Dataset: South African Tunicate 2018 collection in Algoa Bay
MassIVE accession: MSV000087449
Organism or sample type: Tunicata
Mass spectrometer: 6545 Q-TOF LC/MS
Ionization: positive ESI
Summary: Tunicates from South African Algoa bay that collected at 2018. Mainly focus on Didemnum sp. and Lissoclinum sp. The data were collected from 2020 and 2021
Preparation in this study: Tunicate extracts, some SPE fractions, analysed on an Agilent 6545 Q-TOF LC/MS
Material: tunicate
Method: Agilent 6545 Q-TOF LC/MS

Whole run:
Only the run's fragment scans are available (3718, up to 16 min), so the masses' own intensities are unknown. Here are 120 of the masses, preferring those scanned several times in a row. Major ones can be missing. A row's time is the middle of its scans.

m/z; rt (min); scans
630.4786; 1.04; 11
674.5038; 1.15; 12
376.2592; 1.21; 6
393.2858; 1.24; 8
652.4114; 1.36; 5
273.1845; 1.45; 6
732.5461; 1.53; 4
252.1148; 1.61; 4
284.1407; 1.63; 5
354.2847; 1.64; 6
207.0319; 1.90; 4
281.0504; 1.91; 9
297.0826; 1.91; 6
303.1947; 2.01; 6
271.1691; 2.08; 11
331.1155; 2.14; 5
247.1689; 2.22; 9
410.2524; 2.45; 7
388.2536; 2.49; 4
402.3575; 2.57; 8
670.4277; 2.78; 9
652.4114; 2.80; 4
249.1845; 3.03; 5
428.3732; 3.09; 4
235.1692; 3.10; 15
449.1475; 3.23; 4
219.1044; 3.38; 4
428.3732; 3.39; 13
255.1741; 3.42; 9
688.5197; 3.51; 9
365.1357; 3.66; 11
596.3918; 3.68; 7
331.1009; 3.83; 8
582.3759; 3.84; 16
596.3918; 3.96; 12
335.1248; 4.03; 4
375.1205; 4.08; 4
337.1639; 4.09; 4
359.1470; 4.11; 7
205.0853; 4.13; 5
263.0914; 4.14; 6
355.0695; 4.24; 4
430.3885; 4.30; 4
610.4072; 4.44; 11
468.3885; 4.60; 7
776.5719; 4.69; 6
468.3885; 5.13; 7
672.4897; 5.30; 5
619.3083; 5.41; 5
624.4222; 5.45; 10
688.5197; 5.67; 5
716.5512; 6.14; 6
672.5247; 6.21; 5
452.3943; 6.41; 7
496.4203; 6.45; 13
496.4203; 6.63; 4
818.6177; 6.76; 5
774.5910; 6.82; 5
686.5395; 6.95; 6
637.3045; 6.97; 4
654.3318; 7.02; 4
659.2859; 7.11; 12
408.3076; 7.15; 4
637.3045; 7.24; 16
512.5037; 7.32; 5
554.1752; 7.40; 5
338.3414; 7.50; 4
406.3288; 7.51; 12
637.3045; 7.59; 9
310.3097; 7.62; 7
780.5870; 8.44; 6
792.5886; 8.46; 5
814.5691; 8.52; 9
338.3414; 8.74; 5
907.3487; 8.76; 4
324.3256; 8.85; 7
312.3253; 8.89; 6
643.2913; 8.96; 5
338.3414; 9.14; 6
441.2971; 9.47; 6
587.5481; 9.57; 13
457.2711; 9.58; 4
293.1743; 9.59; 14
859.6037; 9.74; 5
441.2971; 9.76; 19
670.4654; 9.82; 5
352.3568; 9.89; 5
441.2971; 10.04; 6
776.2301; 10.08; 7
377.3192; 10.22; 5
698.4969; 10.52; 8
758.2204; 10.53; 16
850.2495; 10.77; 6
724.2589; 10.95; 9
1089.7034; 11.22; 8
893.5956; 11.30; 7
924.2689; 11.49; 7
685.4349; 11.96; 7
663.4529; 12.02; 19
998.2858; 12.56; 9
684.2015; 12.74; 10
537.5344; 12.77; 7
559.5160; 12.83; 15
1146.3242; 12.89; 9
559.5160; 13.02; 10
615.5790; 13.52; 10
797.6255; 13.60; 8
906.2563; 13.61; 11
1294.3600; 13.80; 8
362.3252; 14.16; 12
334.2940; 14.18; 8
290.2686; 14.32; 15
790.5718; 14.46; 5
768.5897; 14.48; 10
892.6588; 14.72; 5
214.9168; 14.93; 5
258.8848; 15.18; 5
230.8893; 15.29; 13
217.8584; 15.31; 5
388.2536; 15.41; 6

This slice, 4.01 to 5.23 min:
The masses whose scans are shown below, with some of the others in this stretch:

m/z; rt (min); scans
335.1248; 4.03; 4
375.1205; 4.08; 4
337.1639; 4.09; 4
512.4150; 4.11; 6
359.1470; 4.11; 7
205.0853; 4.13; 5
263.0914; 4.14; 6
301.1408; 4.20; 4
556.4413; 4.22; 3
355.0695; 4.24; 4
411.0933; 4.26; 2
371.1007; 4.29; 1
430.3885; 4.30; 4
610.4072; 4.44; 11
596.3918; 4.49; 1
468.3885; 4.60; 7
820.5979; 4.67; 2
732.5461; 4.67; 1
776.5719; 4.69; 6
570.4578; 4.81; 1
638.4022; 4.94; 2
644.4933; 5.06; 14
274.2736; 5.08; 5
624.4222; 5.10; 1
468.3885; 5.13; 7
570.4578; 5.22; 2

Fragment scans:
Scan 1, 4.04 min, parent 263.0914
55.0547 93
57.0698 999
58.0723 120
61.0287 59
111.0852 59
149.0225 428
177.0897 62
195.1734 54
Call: The ion is C14H15O5+.
Candidates for C14H16O6 [M+H-H2O]+, with the chance of each: 2-(2-butoxy-2-oxoethoxy)carbonylbenzoic acid, CCCCOC(=O)COC(=O)c1ccccc1C(=O)O, p=0.12; other, p=0.88
Assigned peaks: 55.0547 = C4H7+; 57.0698 = C4H9+; 61.0287 = C2H5O2+; 149.0225 = C8H5O3+ loss of C6H10O2

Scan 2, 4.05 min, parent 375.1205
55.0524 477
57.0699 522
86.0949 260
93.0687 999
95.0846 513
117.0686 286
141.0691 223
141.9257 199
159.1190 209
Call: By mass alone: 141.0691 C11H9+, 95.0846 C7H11+, 57.0699 C4H9+.

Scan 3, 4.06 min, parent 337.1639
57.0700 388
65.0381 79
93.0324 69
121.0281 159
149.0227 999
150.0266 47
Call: Likely formula C18H24O6 ([M+H]+, ion C18H25O6+).
Candidates for C18H24O6 [M+H]+, with the chance of each: Butylphthalyl butylglycolate, CCCCOC(=O)COC(=O)c1ccccc1C(=O)OCCCC, p=0.13; 2-O-carboxy 1-O-(7-methyloctyl) benzene-1,2-dicarboxylate, CC(C)CCCCCCOC(=O)c1ccccc1C(=O)OC(=O)O, p=0.05; other, p=0.82
Assigned peaks: 57.0700 = C4H9+; 65.0381 = C5H5+; 93.0324 = C6H5O+; 121.0281 = C7H5O2+; 149.0227 = C8H5O3+ loss of C10H20O3

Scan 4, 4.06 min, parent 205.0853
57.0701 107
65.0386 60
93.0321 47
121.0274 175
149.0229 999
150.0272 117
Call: The ion is C12H13O3+. This scan alone may not settle the call.
Candidates for C12H14O4 [M+H-H2O]+, with the chance of each: Monobutyl phthalate, CCCCOC(=O)c1ccccc1C(=O)O, p=0.19; other, p=0.81
Assigned peaks: 57.0701 = C4H9+ loss of C8H4O3; 65.0386 = C5H5+ loss of C7H8O3; 121.0274 = C7H5O2+ loss of C5H8O; 149.0229 = C8H5O3+ loss of C4H8

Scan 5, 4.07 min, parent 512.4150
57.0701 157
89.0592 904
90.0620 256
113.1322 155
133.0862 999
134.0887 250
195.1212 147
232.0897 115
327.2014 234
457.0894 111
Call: Likely formula C26H54O8 ([M+NH4]+, ion C26H58NO8+). This scan alone may not settle the call.
Candidates for C26H54O8 [M+NH4]+, with the chance of each: Dodecylheptaglycol, CCCCCCCCCCCCOCCOCCOCCOCCOCCOCCOCCO, p=0.31; other, p=0.69
Assigned peaks: 57.0701 = C4H9+; 89.0592 = C4H9O2+; 113.1322 = C8H17+; 133.0862 = C6H13O3+; 327.2014 = C14H31O8+ loss of C12H27N

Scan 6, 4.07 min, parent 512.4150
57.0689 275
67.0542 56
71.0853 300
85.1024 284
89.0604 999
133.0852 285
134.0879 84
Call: [M+NH4]+ of C26H54O8; a weak lead is Dodecylheptaglycol, CCCCCCCCCCCCOCCOCCOCCOCCOCCOCCOCCO or something close to it. Class: Organooxygen compounds.
Assigned peaks: 57.0689 = C4H9+; 67.0542 = C5H7+; 71.0853 = C5H11+; 89.0604 = C4H9O2+; 133.0852 = C6H13O3+

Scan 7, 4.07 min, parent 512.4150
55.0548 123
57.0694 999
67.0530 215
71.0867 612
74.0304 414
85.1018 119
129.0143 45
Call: [M+NH4]+ of C26H54O8; a weak lead is Dodecylheptaglycol, CCCCCCCCCCCCOCCOCCOCCOCCOCCOCCOCCO or something close to it.
Assigned peaks: 55.0548 = C4H7+; 57.0694 = C4H9+; 85.1018 = C6H13+

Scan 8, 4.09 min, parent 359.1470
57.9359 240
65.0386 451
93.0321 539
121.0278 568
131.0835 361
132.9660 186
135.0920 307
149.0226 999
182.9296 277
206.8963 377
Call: Elutes with scan 3, and the two masses fit one molecule, C18H24O6, as [M+H]+ there and [M+Na]+ here. [M+Na]+ of C18H24O6; a weak lead is Butylphthalyl butylglycolate, CCCCOC(=O)COC(=O)c1ccccc1C(=O)OCCCC or something close to it.
Assigned peaks: 65.0386 = C5H5+; 121.0278 = C7H5O2+; 149.0226 = C8H5O3+

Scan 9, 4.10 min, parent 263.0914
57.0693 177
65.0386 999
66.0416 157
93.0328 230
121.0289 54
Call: The ion is C14H15O5+. This scan alone may not settle the call.
Assigned peaks: 57.0693 = C4H9+; 65.0386 = C5H5+ loss of C9H10O5; 93.0328 = C6H5O+ loss of C8H10O4; 121.0289 = C7H5O2+ loss of C7H10O3

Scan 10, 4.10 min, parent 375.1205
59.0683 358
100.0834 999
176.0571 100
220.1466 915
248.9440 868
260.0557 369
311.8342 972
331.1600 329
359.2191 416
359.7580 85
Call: Elutes with scan 8, and the two masses fit one molecule, C18H24O6, as [M+Na]+ there and [M+K]+ here. The ion is then C18H24KO6+.

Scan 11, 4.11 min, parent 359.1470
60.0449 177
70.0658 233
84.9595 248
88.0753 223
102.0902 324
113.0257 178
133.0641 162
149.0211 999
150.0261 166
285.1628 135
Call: Appears at about the same time as scan 3, and the two masses fit one molecule, C18H24O6, as [M+H]+ there and [M+Na]+ here. Without that clue: By mass alone: 88.0753 C4H10NO+, 70.0658 C4H8N+, 60.0449 C2H6NO+. Often a marker: 70.0658 (proline immonium); isomers are possible.

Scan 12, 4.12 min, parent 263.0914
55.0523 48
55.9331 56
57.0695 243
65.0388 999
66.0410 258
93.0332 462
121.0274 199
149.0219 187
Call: The ion is C14H15O5+. This scan alone may not settle the call.
Assigned peaks: 57.0695 = C4H9+; 65.0388 = C5H5+ loss of C9H10O5; 93.0332 = C6H5O+ loss of C8H10O4; 121.0274 = C7H5O2+ loss of C7H10O3

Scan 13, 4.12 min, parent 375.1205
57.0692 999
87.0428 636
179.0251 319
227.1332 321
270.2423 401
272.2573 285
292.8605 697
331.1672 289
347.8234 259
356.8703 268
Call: Comes out with scan 8, and together they fit one molecule, C18H24O6, as [M+Na]+ there and [M+K]+ here. So this ion is probably C18H24KO6+.

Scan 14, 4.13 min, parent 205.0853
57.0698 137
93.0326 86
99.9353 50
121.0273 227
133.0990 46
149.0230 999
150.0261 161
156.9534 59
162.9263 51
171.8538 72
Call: The ion is C12H13O3+. This scan alone may not settle the call.
Candidates for C12H14O4 [M+H-H2O]+, with the chance of each: Monobutyl phthalate, CCCCOC(=O)c1ccccc1C(=O)O, p=0.17; other, p=0.83
Assigned peaks: 57.0698 = C4H9+ loss of C8H4O3; 93.0326 = C6H5O+ loss of C6H8O2; 149.0230 = C8H5O3+ loss of C4H8

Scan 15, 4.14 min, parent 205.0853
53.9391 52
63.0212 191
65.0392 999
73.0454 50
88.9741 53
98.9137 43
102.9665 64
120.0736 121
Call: The ion is C12H13O3+. This scan alone may not settle the call.
Candidates for C12H14O4 [M+H-H2O]+, with the chance of each: Monobutyl phthalate, CCCCOC(=O)c1ccccc1C(=O)O, p=0.17; other, p=0.83
Assigned peaks: 65.0392 = C5H5+ loss of C7H8O3

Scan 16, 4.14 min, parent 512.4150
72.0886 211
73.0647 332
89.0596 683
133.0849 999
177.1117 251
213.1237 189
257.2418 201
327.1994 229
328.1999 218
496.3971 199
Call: Likely formula C26H54O8 ([M+NH4]+, ion C26H58NO8+). This scan alone may not settle the call.
Candidates for C26H54O8 [M+NH4]+, with the chance of each: Dodecylheptaglycol, CCCCCCCCCCCCOCCOCCOCCOCCOCCOCCOCCO, p=0.45; CCCCCCCCOCCOCCOCCOCCOCCOCCOCCOCCCC, p=0.06; other, p=0.49
Assigned peaks: 73.0647 = C4H9O+; 89.0596 = C4H9O2+; 133.0849 = C6H13O3+; 177.1117 = C8H17O4+; 327.1994 = C14H31O8+ loss of C12H27N

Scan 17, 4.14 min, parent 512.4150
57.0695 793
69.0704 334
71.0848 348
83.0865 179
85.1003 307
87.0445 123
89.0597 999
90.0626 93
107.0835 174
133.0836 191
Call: [M+NH4]+ of C26H54O8; a weak lead is Dodecylheptaglycol, CCCCCCCCCCCCOCCOCCOCCOCCOCCOCCOCCO or something close to it.
Assigned peaks: 57.0695 = C4H9+; 69.0704 = C5H9+; 71.0848 = C5H11+; 83.0865 = C6H11+; 85.1003 = C6H13+; 87.0445 = C4H7O2+; 89.0597 = C4H9O2+

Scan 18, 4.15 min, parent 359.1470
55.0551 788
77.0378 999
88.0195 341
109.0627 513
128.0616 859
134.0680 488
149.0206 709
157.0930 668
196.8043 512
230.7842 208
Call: Elutes with scan 3, and the two masses fit one molecule, C18H24O6, as [M+H]+ there and [M+Na]+ here. Likely Butylphthalyl butylglycolate, CCCCOC(=O)COC(=O)c1ccccc1C(=O)OCCCC or a close isomer (C18H24O6, [M+Na]+). This scan alone may not settle the call.
Assigned peaks: 55.0551 = C4H7+; 77.0378 = C6H5+; 109.0627 = C5H10NaO+; 128.0616 = C10H8+•; 149.0206 = C6H6NaO3+

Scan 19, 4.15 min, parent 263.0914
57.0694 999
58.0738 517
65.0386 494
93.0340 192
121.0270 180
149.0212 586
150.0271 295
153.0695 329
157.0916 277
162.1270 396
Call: Tentative composition C14H15O5+. Much of the strong signal is not assigned to this ion.

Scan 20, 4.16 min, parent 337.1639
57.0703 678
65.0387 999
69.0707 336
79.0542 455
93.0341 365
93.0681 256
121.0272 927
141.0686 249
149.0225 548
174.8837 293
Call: Elutes with scan 18, and the two masses fit one molecule, C18H24O6, as [M+Na]+ there and [M+H]+ here. So this ion is probably C18H25O6+.
Candidates for C18H24O6 [M+H]+, with the chance of each: Butylphthalyl butylglycolate, CCCCOC(=O)COC(=O)c1ccccc1C(=O)OCCCC, p=0.14; 2-(8-carboxy-5-methyloctoxy)carbonylbenzoic acid, CC(CCCCOC(=O)c1ccccc1C(=O)O)CCCC(=O)O, p=0.08; 2-(6-butoxy-6-oxohexoxy)carbonylbenzoic acid, CCCCOC(=O)CCCCCOC(=O)c1ccccc1C(=O)O, p=0.06; 2-(9-carboxynonoxycarbonyl)benzoic acid, O=C(O)CCCCCCCCCOC(=O)c1ccccc1C(=O)O, p=0.06; other, p=0.66
Assigned peaks: 57.0703 = C4H9+; 65.0387 = C5H5+; 69.0707 = C5H9+; 79.0542 = C6H7+; 93.0341 = C6H5O+; 149.0225 = C8H5O3+ loss of C10H20O3

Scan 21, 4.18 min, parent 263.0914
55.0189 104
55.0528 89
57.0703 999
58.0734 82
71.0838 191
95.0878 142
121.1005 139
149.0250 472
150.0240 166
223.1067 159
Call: The ion is C14H15O5+. This scan alone may not settle the call.

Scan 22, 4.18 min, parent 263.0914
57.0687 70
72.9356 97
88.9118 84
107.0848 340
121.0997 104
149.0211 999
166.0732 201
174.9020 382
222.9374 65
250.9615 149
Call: The ion is C14H15O5+. This scan alone may not settle the call. Much of the strong signal is not assigned to this ion.

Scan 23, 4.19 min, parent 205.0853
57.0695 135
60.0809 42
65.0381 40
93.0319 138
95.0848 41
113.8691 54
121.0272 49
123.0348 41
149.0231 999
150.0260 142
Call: The ion is C12H13O3+. This scan alone may not settle the call.
Candidates for C12H14O4 [M+H-H2O]+, with the chance of each: Monobutyl phthalate, CCCCOC(=O)c1ccccc1C(=O)O, p=0.17; other, p=0.83
Assigned peaks: 57.0695 = C4H9+ loss of C8H4O3; 65.0381 = C5H5+ loss of C7H8O3; 149.0231 = C8H5O3+ loss of C4H8

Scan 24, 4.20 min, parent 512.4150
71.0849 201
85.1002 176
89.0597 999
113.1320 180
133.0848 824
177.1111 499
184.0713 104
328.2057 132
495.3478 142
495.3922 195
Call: Likely formula C26H54O8 ([M+NH4]+, ion C26H58NO8+). This scan alone may not settle the call.
Candidates for C26H54O8 [M+NH4]+, with the chance of each: Dodecylheptaglycol, CCCCCCCCCCCCOCCOCCOCCOCCOCCOCCOCCO, p=0.31; CCCCCCOCCOCCOCCOCCOCCOCCOCCOCCCCCC, p=0.04; other, p=0.65
Assigned peaks: 71.0849 = C5H11+; 85.1002 = C6H13+; 89.0597 = C4H9O2+; 113.1320 = C8H17+; 177.1111 = C8H17O4+

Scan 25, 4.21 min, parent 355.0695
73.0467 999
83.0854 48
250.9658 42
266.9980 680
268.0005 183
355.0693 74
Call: Likely siloxane background ion.

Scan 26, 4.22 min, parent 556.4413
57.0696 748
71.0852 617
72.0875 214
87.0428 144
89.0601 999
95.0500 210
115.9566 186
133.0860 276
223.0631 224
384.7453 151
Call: Likely Octaethylene glycol monododecyl ether, CCCCCCCCCCCCOCCOCCOCCOCCOCCOCCOCCOCCO or a close isomer (C28H58O9, [M+NH4]+). Class: Organooxygen compounds.
Assigned peaks: 57.0696 = C4H9+; 71.0852 = C5H11+; 89.0601 = C4H9O2+; 95.0500 = C6H7O+; 133.0860 = C6H13O3+

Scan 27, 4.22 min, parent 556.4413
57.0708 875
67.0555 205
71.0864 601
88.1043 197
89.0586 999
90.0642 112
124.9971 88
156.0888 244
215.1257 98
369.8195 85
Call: The ion is C28H62NO9+. This scan alone may not settle the call.

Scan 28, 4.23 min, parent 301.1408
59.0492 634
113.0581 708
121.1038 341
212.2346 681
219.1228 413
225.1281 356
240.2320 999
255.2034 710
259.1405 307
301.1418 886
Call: Tentative composition C16H22NaO4+. This scan alone may not settle the call. Much of the strong signal is not assigned to this ion.

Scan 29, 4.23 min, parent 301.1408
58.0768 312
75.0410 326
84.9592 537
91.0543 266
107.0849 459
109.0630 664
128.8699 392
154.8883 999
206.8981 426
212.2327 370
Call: Tentative composition C16H22NaO4+. This scan alone may not settle the call. Much of the strong signal is not assigned to this ion.

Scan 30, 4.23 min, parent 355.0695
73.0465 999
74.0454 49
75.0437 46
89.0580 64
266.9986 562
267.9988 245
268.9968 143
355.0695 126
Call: Likely siloxane background ion.

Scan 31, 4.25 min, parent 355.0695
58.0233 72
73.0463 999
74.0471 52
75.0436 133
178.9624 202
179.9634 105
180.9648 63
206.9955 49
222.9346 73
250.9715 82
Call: Likely siloxane background ion.

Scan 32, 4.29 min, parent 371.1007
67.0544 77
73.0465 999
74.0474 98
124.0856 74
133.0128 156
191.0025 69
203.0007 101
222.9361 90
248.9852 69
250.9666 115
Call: Likely siloxane background ion.

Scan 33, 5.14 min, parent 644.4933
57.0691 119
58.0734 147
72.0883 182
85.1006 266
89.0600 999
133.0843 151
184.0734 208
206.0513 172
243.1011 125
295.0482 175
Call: Likely CCCCCCCCCCCCOCCOCCOCCOCCOCCOCCOCCOCCOCCOCCO or a close isomer (C32H66O11, [M+NH4]+).
Assigned peaks: 57.0691 = C4H9+; 85.1006 = C6H13+; 89.0600 = C4H9O2+; 243.1011 = C15H15O3+

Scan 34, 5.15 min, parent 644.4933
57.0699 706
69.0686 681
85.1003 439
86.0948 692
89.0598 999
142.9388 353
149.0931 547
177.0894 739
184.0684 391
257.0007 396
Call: Likely CCCCCCCCCCCCOCCOCCOCCOCCOCCOCCOCCOCCOCCOCCO or a close isomer (C32H66O11, [M+NH4]+).

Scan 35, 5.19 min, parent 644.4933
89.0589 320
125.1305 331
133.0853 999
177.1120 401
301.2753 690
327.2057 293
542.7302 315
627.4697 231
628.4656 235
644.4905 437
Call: Tentative composition C32H70NO11+. Class: Organooxygen compounds.
Assigned peaks: 89.0589 = C4H9O2+; 133.0853 = C6H13O3+; 177.1120 = C8H17O4+; 301.2753 = C21H35N+•; 627.4697 = C32H67O11+ loss of NH3; 628.4656 = C31H66NO11+ loss of CH4; 644.4905 = precursor

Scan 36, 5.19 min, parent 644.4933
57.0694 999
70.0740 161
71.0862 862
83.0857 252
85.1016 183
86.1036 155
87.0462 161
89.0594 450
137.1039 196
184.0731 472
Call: By mass alone: 89.0594 C4H9O2+, 85.1016 C6H13+, 83.0857 C6H11+, 71.0862 C5H11+, 57.0694 C4H9+. Often a marker: 89.0594 (polyethylene glycol unit); isomers are possible.

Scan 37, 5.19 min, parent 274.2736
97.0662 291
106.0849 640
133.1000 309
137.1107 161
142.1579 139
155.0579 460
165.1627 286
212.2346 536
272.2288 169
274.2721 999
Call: Tentative composition C16H36NO2+.

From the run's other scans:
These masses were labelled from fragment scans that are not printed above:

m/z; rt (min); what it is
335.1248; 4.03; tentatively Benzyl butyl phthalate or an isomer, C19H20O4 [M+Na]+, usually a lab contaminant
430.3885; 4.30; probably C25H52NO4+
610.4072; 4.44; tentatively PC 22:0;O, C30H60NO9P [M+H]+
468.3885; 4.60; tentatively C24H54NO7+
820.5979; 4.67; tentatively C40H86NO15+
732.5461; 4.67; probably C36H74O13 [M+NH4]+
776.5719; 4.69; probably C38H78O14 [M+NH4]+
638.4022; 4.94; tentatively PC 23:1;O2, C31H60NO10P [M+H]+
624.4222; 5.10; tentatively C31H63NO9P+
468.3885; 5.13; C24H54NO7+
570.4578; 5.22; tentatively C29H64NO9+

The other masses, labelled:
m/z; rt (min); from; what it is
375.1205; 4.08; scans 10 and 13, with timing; probably [M+K]+ of the molecule that gives 359.1470 (likely Butylphthalyl butylglycolate or an isomer), usually a lab contaminant
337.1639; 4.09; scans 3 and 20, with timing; probably [M+H]+ of the molecule that gives 359.1470 (likely Butylphthalyl butylglycolate or an isomer), usually a lab contaminant
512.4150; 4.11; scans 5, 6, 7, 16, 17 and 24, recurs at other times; tentatively Dodecylheptaglycol or an isomer, C26H54O8 [M+NH4]+, usually a lab contaminant (perhaps background, or a peak's tail)
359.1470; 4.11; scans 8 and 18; likely Butylphthalyl butylglycolate or an isomer, C18H24O6 [M+Na]+, usually a lab contaminant
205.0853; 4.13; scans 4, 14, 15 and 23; probably C12H13O3+
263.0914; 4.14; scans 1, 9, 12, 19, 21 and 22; C14H15O5+
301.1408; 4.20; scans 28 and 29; tentatively C16H22NaO4+ (the spectrum may be mixed)
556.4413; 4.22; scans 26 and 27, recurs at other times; likely Octaethylene glycol monododecyl ether or an isomer, C28H58O9 [M+NH4]+, usually a lab contaminant (perhaps background, or a peak's tail)
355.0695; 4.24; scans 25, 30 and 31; probably a siloxane background ion
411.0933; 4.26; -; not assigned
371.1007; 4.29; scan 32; probably a siloxane background ion
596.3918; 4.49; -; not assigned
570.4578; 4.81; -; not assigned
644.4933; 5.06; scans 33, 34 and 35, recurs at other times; likely CCCCCCCCCCCCOCCOCCOCCOCCOCCOCCOCCOCCOCCOCCO or an isomer, C32H66O11 [M+NH4]+, usually a lab contaminant (perhaps background, or a peak's tail)
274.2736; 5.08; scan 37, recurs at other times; tentatively C16H36NO2+ (perhaps background, or a peak's tail)

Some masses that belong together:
- At 4.11 min, 3 masses probably come from one molecule, likely Butylphthalyl butylglycolate or an isomer (C18H24O6), usually a lab contaminant: 359.1470 [M+Na]+, 337.1639 [M+H]+ and 375.1205 [M+K]+.